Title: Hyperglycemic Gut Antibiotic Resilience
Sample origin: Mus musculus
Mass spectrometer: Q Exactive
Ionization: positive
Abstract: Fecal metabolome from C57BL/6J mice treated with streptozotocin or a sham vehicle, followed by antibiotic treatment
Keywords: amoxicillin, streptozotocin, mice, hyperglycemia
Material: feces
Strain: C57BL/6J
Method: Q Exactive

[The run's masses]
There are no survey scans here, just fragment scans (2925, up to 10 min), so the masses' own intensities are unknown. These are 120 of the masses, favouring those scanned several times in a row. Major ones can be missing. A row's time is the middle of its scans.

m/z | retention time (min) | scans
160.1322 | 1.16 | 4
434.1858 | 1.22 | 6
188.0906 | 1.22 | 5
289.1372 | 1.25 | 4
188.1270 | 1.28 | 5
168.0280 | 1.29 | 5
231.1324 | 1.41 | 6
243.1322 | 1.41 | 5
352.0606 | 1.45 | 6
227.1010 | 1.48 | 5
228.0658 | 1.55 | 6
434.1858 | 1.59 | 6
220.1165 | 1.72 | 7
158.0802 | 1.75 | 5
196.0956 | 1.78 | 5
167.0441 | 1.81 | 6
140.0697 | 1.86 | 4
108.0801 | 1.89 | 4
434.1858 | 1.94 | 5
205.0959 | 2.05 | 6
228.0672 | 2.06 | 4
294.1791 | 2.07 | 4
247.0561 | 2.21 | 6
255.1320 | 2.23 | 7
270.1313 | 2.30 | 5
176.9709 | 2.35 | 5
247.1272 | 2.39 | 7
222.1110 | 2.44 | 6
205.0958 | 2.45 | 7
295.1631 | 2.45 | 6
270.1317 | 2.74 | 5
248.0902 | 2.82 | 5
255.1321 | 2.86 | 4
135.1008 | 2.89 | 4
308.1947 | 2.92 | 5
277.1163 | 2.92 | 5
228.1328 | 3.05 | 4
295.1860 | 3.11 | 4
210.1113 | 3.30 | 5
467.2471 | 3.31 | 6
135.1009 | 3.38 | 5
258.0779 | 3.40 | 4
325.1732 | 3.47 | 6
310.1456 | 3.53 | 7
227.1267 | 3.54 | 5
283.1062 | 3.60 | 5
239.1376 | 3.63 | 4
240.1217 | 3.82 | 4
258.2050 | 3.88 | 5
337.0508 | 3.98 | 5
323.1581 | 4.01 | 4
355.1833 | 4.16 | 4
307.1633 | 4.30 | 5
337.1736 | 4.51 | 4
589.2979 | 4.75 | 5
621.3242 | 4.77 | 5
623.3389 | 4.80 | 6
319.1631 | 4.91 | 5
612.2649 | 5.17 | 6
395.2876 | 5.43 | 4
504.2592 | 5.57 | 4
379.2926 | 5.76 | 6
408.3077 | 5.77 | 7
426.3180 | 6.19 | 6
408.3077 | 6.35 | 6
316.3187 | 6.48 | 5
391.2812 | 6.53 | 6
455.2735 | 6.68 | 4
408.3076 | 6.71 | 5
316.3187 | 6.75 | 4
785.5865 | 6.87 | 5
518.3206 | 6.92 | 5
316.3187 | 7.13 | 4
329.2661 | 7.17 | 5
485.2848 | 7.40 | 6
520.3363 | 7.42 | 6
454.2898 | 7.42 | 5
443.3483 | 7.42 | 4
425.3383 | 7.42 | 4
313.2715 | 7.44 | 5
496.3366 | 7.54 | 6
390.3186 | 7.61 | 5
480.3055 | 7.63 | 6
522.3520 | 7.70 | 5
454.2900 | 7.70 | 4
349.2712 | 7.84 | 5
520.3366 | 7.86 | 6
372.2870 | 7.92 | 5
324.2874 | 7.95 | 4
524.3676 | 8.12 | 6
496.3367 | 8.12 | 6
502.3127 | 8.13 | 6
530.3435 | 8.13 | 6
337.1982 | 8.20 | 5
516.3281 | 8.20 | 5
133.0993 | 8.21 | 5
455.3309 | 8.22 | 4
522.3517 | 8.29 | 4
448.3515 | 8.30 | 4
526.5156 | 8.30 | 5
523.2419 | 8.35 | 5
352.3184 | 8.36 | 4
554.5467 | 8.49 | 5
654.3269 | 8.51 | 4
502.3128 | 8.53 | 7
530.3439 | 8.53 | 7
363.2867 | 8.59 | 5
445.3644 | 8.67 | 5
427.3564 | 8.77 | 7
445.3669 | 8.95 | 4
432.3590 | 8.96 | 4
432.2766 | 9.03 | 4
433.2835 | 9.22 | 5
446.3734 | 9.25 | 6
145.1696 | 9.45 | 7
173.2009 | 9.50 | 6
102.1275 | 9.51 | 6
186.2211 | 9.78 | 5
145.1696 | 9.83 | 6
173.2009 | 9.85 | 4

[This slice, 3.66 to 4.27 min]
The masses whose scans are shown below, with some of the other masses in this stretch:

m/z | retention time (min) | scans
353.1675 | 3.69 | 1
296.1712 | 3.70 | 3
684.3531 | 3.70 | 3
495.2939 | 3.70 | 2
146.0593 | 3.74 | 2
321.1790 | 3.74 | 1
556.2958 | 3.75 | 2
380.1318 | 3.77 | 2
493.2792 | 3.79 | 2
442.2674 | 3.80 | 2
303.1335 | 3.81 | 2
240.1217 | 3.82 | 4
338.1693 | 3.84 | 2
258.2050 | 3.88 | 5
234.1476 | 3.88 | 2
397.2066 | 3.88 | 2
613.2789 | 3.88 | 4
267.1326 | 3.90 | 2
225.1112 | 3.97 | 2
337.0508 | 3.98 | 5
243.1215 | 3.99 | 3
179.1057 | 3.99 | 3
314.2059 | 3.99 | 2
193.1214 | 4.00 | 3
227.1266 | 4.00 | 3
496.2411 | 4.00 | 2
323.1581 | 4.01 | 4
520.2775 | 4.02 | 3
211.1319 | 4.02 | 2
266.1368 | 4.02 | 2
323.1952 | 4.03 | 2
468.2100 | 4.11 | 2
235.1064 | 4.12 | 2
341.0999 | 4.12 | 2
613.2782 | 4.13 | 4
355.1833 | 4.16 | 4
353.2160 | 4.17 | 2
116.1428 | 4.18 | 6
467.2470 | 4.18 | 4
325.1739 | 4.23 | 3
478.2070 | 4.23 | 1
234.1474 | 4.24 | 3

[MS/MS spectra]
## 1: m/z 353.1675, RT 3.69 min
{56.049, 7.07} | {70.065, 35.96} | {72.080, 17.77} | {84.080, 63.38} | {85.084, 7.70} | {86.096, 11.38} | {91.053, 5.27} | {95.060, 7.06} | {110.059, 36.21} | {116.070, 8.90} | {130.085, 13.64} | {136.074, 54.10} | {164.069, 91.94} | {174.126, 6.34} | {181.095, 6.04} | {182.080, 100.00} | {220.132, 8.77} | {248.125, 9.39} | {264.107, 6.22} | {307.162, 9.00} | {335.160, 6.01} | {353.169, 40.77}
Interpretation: Tentative composition C17H25N2O6+. This scan alone may not settle the call.
Peaks: 56.049 C3H6N+; 70.065 C4H8N+; 72.080 C4H10N+; 84.080 C5H10N+; 86.096 C5H12N+; 91.053 C7H7+; 95.060 C5H7N2+; 110.059 C6H8NO+; 116.070 C5H10NO2+; 130.085 C6H12NO2+; 136.074 C8H10NO+; 164.069 C9H10NO2+ (C8H15NO4 lost); 174.126 C12H16N+ (C5H9NO6 lost); 181.095 C9H13N2O2+ (C8H12O4 lost); 182.080 C9H12NO3+ (C8H13NO3 lost); 220.132 C13H18NO2+ (C4H7NO4 lost); 307.162 C16H23N2O4+ (CH2O2 lost); 353.169 precursor

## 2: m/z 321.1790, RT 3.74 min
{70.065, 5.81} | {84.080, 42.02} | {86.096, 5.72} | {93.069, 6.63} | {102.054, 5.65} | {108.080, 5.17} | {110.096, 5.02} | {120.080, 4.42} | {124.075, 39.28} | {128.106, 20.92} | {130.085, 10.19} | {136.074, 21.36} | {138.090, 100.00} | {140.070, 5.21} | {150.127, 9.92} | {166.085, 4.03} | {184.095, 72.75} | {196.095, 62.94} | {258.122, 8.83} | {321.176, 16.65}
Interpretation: Formula candidates: C17H25N2O4+ 0.68. If C17H25N2O4+: assigned product ions: 196.095 C10H14NO3+, 184.095 C9H14NO3+, 166.085 C9H12NO2+, 150.127 C10H16N+, 140.070 C7H10NO2+, 138.090 C8H12NO+, 136.074 C8H10NO+, 130.085 C6H12NO2+, 128.106 C7H14NO+, 124.075 C7H10NO+, 120.080 C8H10N+, 110.096 C7H12N+, 108.080 C7H10N+, 102.054 C4H8NO2+, 93.069 C7H9+, 86.096 C5H12N+, 84.080 C5H10N+, 70.065 C4H8N+. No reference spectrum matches.

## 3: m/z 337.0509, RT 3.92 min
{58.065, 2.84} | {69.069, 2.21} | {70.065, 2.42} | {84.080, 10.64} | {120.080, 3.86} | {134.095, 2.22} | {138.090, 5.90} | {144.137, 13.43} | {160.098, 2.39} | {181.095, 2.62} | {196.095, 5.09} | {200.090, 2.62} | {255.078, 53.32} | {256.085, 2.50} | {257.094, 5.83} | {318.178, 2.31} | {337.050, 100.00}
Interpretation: Neutral losses: SO3 to 257.094. By mass alone: 120.080 C8H10N+, 84.080 C5H10N+, 58.065 C3H8N+. Possible markers: 84.080 (lysine or pipecolate immonium). No formula scored well. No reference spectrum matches.

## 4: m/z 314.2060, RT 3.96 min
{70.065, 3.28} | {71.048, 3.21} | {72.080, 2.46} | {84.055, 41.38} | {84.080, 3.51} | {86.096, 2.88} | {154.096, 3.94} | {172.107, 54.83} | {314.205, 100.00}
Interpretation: C15H28N3O4+; most likely C15H27N3O4 as [M+H]+. No structure assigned.
Peaks: 70.065 C4H8N+; 71.048 C4H7O+; 72.080 C4H10N+; 84.055 C3H6N3+; 84.080 C5H10N+; 86.096 C5H12N+; 154.096 C7H12N3O+ (C8H16O3 lost); 172.107 C7H14N3O2+ (C8H14O2 lost); 314.205 precursor
Ranked candidates for C15H27N3O4 [M+H]+: CC(C)=CCCC(C(=O)O)C1CN(CC(O)CCO)C(=N)N1 (0.45); CC(C)CC1CC(C(=O)O)C2CN(CC(O)CCO)C(=N)N12 (in silico) (0.03); none of these (0.52)

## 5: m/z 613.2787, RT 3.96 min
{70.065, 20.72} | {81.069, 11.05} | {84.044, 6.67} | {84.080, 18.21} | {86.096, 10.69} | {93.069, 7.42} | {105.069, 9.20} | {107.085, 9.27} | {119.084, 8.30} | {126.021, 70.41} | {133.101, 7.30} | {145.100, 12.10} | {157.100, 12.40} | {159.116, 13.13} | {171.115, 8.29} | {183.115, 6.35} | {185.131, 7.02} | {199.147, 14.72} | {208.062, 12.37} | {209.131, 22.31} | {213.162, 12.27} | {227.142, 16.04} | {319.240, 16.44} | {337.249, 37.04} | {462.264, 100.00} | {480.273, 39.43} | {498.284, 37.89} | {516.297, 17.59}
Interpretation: Composition C26H49N2O10S2+; not identified further. Class: Steroids and steroid derivatives.
Peaks: 70.065 C4H8N+; 81.069 C6H9+; 84.044 C4H6NO+; 84.080 C5H10N+; 86.096 C5H12N+; 93.069 C7H9+; 105.069 C8H9+; 107.085 C8H11+; 119.084 C9H11+; 126.021 C2H8NO3S+; 133.101 C10H13+; 145.100 C11H13+; 157.100 C12H13+; 159.116 C12H15+; 171.115 C13H15+; 183.115 C14H15+; 185.131 C14H17+; 199.147 C15H19+; 208.062 C7H14NO4S+; 213.162 C16H21+; 227.142 C16H19O+; 516.297 C26H46NO7S+ (H3NO3S lost)

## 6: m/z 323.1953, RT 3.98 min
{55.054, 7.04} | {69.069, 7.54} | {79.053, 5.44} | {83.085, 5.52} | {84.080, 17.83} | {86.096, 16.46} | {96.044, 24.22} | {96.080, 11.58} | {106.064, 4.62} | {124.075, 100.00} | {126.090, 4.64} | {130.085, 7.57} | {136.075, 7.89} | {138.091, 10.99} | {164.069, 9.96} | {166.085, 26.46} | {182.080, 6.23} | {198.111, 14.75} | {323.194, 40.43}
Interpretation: C17H27N2O4+; most likely C17H26N2O4 as [M+H]+. No structure assigned.
Peaks: 55.054 C4H7+; 69.069 C5H9+; 79.053 C6H7+; 83.085 C6H11+; 84.080 C5H10N+; 86.096 C5H12N+; 96.044 C5H6NO+; 96.080 C6H10N+; 106.064 C7H8N+; 124.075 C7H10NO+ (C10H17NO3 lost); 126.090 C7H12NO+ (C10H15NO3 lost); 130.085 C6H12NO2+ (C11H15NO2 lost); 136.075 C8H10NO+ (C9H17NO3 lost); 138.091 C8H12NO+ (C9H15NO3 lost); 164.069 C9H10NO2+ (C8H17NO2 lost); 166.085 C9H12NO2+ (C8H15NO2 lost); 182.080 C9H12NO3+ (C8H15NO lost); 198.111 C10H16NO3+ (C7H11NO lost); 323.194 precursor

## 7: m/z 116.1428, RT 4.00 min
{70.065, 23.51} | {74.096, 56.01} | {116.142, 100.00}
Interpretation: C7H18N+; most likely C7H17N as [M+H]+. No structure assigned. Class: Organonitrogen compounds.
Peaks: 74.096 C4H12N+ (C3H6 lost); 116.142 precursor
Ranked candidates for C7H17N [M+H]+: Butylisopropylamine, CCCCNC(C)C (0.17); methanidyl(dipropyl)azanium, [CH2-][NH+](CCC)CCC (0.03); none of these (0.80)

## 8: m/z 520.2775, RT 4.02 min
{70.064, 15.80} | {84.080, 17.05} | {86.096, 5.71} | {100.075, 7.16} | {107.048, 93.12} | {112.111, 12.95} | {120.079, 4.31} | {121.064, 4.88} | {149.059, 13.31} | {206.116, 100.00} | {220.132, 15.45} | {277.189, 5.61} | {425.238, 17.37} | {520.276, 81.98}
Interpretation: By mass alone: 112.111 C7H14N+, 107.048 C7H7O+, 100.075 C5H10NO+, 86.096 C5H12N+, 84.080 C5H10N+, 70.064 C4H8N+. Possible markers: 84.080 (lysine or pipecolate immonium), 70.064 (proline immonium). Formula candidates: C30H38N3O5+ 0.30. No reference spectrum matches.

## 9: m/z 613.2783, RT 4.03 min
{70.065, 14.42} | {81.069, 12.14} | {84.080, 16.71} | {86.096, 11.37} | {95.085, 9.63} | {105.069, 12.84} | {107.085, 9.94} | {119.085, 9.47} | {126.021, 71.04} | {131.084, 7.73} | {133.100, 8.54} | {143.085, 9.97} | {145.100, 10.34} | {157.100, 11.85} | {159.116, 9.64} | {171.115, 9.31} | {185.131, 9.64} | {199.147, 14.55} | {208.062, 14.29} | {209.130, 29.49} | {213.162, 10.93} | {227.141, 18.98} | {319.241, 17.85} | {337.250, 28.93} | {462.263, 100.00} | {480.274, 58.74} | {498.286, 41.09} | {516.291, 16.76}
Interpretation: [M+NH4]+ of C26H45NO10S2; a weak lead is 3-Sulfocholyltaurine, CC(CCC(=O)NCCS(=O)(=O)O)C1CCC2C3C(O)CC4CC(OS(=O)(=O)O)CCC4(C)C3CC(O)C12C or something close to it. Class: Steroids and steroid derivatives.
Peaks: 70.065 C4H8N+; 81.069 C6H9+; 84.080 C5H10N+; 86.096 C5H12N+; 95.085 C7H11+; 105.069 C8H9+; 107.085 C8H11+; 119.085 C9H11+; 126.021 C2H8NO3S+; 131.084 C10H11+; 133.100 C10H13+; 143.085 C11H11+; 145.100 C11H13+; 157.100 C12H13+; 159.116 C12H15+; 171.115 C13H15+; 185.131 C14H17+; 199.147 C15H19+; 208.062 C7H14NO4S+; 213.162 C16H21+; 227.141 C16H19O+; 319.241 C24H31+; 498.286 C23H48NO6S2+ (C3HNO4 lost)
Ranked candidates for C26H45NO10S2 [M+NH4]+: 3-Sulfocholyltaurine, CC(CCC(=O)NCCS(=O)(=O)O)C1CCC2C3C(O)CC4CC(OS(=O)(=O)O)CCC4(C)C3CC(O)C12C (0.26); CC(CCC(=O)NCCS(=O)(=O)O)C1CCC2C3C(OS(=O)(=O)O)CC4CC(O)CCC4(C)C3CC(O)C12C (0.16); none of these (0.58)

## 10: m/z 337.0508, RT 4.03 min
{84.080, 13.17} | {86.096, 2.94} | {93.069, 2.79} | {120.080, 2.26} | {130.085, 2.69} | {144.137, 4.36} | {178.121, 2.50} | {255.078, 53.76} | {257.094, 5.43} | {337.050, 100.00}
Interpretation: Neutral losses: SO3 to 257.094. By mass alone: 93.069 C7H9+, 86.096 C5H12N+, 84.080 C5H10N+. Possible markers: 84.080 (lysine or pipecolate immonium). No formula scored well. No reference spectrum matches.

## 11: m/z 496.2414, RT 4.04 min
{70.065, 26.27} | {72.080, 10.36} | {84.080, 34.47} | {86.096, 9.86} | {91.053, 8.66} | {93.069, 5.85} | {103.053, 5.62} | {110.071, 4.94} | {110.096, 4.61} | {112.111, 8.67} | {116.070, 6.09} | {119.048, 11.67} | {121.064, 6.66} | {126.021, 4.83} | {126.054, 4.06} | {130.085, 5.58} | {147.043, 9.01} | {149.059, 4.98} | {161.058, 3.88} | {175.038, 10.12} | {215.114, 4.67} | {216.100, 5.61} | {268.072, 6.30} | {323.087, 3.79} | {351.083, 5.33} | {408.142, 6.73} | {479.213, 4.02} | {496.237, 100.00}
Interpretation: C27H34N3O6+; most likely C27H33N3O6 as [M+H]+. No structure assigned. This scan alone may not settle the call.
Peaks: 70.065 C4H8N+; 72.080 C4H10N+; 84.080 C5H10N+; 86.096 C5H12N+; 91.053 C7H7+; 93.069 C7H9+; 103.053 C8H7+; 110.071 C5H8N3+; 110.096 C7H12N+; 112.111 C7H14N+; 116.070 C5H10NO2+; 119.048 C8H7O+; 121.064 C8H9O+; 126.054 C6H8NO2+; 130.085 C6H12NO2+; 147.043 C9H7O2+; 149.059 C9H9O2+; 161.058 C10H9O2+; 175.038 C10H7O3+; 216.100 C13H14NO2+; 268.072 C16H12O4+•; 351.083 C20H15O6+ (C7H19N3 lost); 408.142 C23H22NO6+ (C4H12N2 lost); 479.213 C27H31N2O6+ (NH3 lost); 496.237 precursor

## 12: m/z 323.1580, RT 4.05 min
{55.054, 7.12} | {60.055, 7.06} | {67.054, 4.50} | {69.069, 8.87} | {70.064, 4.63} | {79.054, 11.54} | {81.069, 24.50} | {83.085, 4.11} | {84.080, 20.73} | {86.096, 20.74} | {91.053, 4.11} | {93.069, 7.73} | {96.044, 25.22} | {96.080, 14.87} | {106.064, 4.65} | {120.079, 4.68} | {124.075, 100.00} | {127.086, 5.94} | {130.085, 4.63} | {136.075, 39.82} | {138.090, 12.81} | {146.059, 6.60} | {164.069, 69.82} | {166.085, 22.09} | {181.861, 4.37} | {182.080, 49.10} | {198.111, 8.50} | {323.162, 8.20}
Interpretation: Tentative composition C16H23N2O5+. This ion alone may not settle the call.
Peaks: 55.054 C4H7+; 67.054 C5H7+; 69.069 C5H9+; 70.064 C4H8N+; 79.054 C6H7+; 81.069 C6H9+; 83.085 C6H11+; 84.080 C5H10N+; 86.096 C5H12N+; 91.053 C7H7+; 93.069 C7H9+; 96.044 C5H6NO+; 96.080 C6H10N+; 106.064 C7H8N+; 120.079 C8H10N+; 124.075 C7H10NO+ (C9H13NO4 lost); 127.086 C6H11N2O+ (C10H12O4 lost); 130.085 C6H12NO2+ (C10H11NO3 lost); 136.075 C8H10NO+ (C8H13NO4 lost); 138.090 C8H12NO+ (C8H11NO4 lost); 146.059 C9H8NO+ (C7H15NO4 lost); 164.069 C9H10NO2+ (C7H13NO3 lost); 166.085 C9H12NO2+ (C7H11NO3 lost); 182.080 C9H12NO3+ (C7H11NO2 lost); 198.111 C10H16NO3+ (C6H7NO2 lost)

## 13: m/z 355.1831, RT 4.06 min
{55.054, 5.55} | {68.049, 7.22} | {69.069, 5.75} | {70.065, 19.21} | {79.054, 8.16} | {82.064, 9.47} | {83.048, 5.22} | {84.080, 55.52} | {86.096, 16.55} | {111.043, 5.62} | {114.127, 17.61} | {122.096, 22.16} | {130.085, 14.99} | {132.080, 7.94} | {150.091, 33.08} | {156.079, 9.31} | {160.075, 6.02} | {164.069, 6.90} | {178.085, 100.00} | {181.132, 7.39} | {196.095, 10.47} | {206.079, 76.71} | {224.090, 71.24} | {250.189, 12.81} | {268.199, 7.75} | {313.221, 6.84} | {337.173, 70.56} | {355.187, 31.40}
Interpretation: C17H27N2O6+; most likely C17H26N2O6 as [M+H]+. No structure assigned. Class: Carboxylic acids and derivatives.
Peaks: 55.054 C4H7+; 68.049 C4H6N+; 69.069 C5H9+; 70.065 C4H8N+; 79.054 C6H7+; 82.064 C5H8N+; 83.048 C5H7O+; 84.080 C5H10N+; 86.096 C5H12N+; 111.043 C6H7O2+; 114.127 C7H16N+; 122.096 C8H12N+; 130.085 C6H12NO2+; 132.080 C9H10N+; 150.091 C9H12NO+; 156.079 C11H10N+; 164.069 C9H10NO2+ (C8H17NO4 lost); 178.085 C10H12NO2+ (C7H15NO4 lost); 181.132 C10H17N2O+ (C7H10O5 lost); 196.095 C10H14NO3+ (C7H13NO3 lost); 206.079 C11H12NO3+ (C6H15NO3 lost); 224.090 C11H14NO4+ (C6H13NO2 lost); 337.173 C17H25N2O5+ (H2O lost); 355.187 precursor

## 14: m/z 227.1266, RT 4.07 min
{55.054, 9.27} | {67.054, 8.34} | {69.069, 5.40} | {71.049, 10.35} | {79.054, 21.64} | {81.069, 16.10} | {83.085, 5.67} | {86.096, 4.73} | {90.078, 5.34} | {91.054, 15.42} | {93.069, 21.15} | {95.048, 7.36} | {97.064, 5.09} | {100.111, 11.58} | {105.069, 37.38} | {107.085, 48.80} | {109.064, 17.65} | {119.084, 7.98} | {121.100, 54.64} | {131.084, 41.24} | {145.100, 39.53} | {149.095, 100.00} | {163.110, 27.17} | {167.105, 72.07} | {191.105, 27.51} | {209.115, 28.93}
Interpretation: C12H19O4+; most likely C12H18O4 as [M+H]+. No structure assigned.
Peaks: 55.054 C4H7+ (C8H12O4 lost); 67.054 C5H7+ (C7H12O4 lost); 69.069 C5H9+ (C7H10O4 lost); 71.049 C4H7O+ (C8H12O3 lost); 79.054 C6H7+ (C6H12O4 lost); 81.069 C6H9+ (C6H10O4 lost); 83.085 C6H11+ (C6H8O4 lost); 91.054 C7H7+ (C5H12O4 lost); 93.069 C7H9+ (C5H10O4 lost); 95.048 C6H7O+ (C6H12O3 lost); 97.064 C6H9O+ (C6H10O3 lost); 105.069 C8H9+ (C4H10O4 lost); 107.085 C8H11+ (C4H8O4 lost); 109.064 C7H9O+ (C5H10O3 lost); 119.084 C9H11+ (C3H8O4 lost); 121.100 C9H13+ (C3H6O4 lost); 131.084 C10H11+; 145.100 C11H13+; 149.095 C10H13O+ (C2H6O3 lost); 163.110 C11H15O+ (CH2O2 + H2O lost); 167.105 C10H15O2+ (C2H4O2 lost); 191.105 C12H15O2+ (2 H2O lost); 209.115 C12H17O3+ (H2O lost)

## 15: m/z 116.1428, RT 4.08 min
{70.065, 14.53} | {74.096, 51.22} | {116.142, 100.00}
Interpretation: C7H18N+; most likely C7H17N as [M+H]+. No structure assigned.
Peaks: 74.096 C4H12N+ (C3H6 lost); 116.142 precursor

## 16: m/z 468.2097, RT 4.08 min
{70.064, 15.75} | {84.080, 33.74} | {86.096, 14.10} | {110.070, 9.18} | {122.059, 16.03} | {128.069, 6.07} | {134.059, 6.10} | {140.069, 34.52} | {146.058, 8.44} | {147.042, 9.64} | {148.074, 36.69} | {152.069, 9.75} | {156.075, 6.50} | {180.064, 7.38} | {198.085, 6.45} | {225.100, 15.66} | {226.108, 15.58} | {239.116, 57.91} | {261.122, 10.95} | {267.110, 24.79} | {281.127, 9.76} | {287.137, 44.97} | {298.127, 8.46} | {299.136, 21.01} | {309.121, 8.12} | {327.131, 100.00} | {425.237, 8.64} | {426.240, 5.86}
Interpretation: Formula candidates: C25H30N3O6+ 0.70. The first would be C25H29N3O6 as [M+H]+. If C25H30N3O6+: fragment formulas: 327.131 C18H19N2O4+, 309.121 C18H17N2O3+, 299.136 C17H19N2O3+, 298.127 C14H20NO6+, 287.137 C16H19N2O3+, 281.127 C17H17N2O2+, 267.110 C16H15N2O2+, 261.122 C14H17N2O3+, 239.116 C15H15N2O+, 225.100 C14H13N2O+, 198.085 C8H12N3O3+, 180.064 C9H10NO3+, 156.075 C6H10N3O2+, 152.069 C8H10NO2+, 148.074 C9H10NO+, 147.042 C9H7O2+, 146.058 C9H8NO+, 140.069 C7H10NO2+, 134.059 C8H8NO+, 128.069 C6H10NO2+, 122.059 C7H8NO+, 110.070 C5H8N3+, 86.096 C5H12N+, 84.080 C5H10N+, 70.064 C4H8N+. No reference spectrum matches.

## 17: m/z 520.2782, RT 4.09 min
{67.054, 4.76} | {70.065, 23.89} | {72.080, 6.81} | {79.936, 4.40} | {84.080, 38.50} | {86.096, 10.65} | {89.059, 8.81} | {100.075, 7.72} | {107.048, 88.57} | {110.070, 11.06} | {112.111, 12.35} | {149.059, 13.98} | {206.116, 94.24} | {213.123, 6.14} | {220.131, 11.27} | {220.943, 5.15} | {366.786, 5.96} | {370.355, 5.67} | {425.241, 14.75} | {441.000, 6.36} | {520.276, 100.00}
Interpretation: By mass alone: 112.111 C7H14N+, 110.070 C5H8N3+, 107.048 C7H7O+, 89.059 C4H9O2+, 86.096 C5H12N+, 84.080 C5H10N+, 72.080 C4H10N+, 70.065 C4H8N+, 67.054 C5H7+. Possible markers: 84.080 (lysine or pipecolate immonium), 70.065 (proline immonium). No formula scored well. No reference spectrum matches.

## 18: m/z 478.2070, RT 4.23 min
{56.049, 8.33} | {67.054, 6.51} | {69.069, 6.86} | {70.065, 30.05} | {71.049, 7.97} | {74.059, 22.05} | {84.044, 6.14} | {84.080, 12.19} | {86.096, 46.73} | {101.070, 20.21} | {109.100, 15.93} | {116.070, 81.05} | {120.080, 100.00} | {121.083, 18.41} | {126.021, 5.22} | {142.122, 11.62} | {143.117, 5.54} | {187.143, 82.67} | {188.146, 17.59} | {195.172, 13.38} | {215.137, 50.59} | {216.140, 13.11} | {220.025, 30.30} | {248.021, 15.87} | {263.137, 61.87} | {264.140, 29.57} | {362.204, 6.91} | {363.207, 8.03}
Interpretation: By mass alone: 143.117 C7H15N2O+, 142.122 C8H16NO+, 120.080 C8H10N+, 116.070 C5H10NO2+, 109.100 C8H13+, 101.070 C4H9N2O+, 86.096 C5H12N+, 84.080 C5H10N+, 84.044 C4H6NO+, 74.059 C3H8NO+, 71.049 C4H7O+, 70.065 C4H8N+, 69.069 C5H9+, 67.054 C5H7+, 56.049 C3H6N+. Possible markers: 120.080 (phenylalanine immonium), 86.096 (leucine or isoleucine immonium), 70.065 (proline immonium). No formula scored well. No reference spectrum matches.

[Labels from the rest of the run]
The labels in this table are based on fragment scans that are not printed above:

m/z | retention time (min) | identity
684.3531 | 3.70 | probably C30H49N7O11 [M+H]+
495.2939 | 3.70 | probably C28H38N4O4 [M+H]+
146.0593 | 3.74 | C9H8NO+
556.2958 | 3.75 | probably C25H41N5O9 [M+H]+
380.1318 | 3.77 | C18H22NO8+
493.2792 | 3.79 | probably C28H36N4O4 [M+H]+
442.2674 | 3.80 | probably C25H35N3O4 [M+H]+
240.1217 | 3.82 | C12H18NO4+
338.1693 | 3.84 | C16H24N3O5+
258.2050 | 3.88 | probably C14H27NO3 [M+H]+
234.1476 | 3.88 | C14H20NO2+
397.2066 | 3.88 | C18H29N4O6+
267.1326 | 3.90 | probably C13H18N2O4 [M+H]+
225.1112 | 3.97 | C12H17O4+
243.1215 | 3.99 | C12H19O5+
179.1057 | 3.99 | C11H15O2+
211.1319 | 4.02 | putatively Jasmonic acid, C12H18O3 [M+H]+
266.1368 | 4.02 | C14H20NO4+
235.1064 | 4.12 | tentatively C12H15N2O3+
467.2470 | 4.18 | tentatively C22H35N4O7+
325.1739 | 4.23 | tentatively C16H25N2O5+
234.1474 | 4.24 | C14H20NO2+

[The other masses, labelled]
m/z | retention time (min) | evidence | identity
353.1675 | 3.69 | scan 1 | tentatively C17H25N2O6+
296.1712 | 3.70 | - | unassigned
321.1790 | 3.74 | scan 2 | unassigned
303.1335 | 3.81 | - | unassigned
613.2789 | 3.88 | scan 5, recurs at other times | C26H49N2O10S2+ (perhaps background, or a peak's tail)
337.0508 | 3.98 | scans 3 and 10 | unassigned
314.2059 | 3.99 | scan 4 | probably C15H27N3O4 [M+H]+
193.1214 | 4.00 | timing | probably [M+H-H2O]+ of the molecule that gives 211.1319 (putatively Jasmonic acid)
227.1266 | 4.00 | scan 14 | probably C12H18O4 [M+H]+
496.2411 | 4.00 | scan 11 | probably C27H33N3O6 [M+H]+
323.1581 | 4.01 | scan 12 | tentatively C16H23N2O5+
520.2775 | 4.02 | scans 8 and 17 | unassigned
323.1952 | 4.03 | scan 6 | probably C17H26N2O4 [M+H]+
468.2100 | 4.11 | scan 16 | unassigned
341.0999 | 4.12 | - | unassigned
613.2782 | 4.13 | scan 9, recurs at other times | tentatively 3-Sulfocholyltaurine or an isomer, C26H45NO10S2 [M+NH4]+ (perhaps background, or a peak's tail)
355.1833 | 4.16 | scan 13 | probably C17H26N2O6 [M+H]+
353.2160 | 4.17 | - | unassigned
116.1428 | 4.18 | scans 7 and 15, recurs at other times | probably C7H17N [M+H]+ (perhaps background, or a peak's tail)
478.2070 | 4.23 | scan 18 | unassigned

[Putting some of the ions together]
- At 4.02 min, 2 masses probably come from one molecule, putatively Jasmonic acid (C12H18O3): 211.1319 [M+H]+ and 193.1214 [M+H-H2O]+.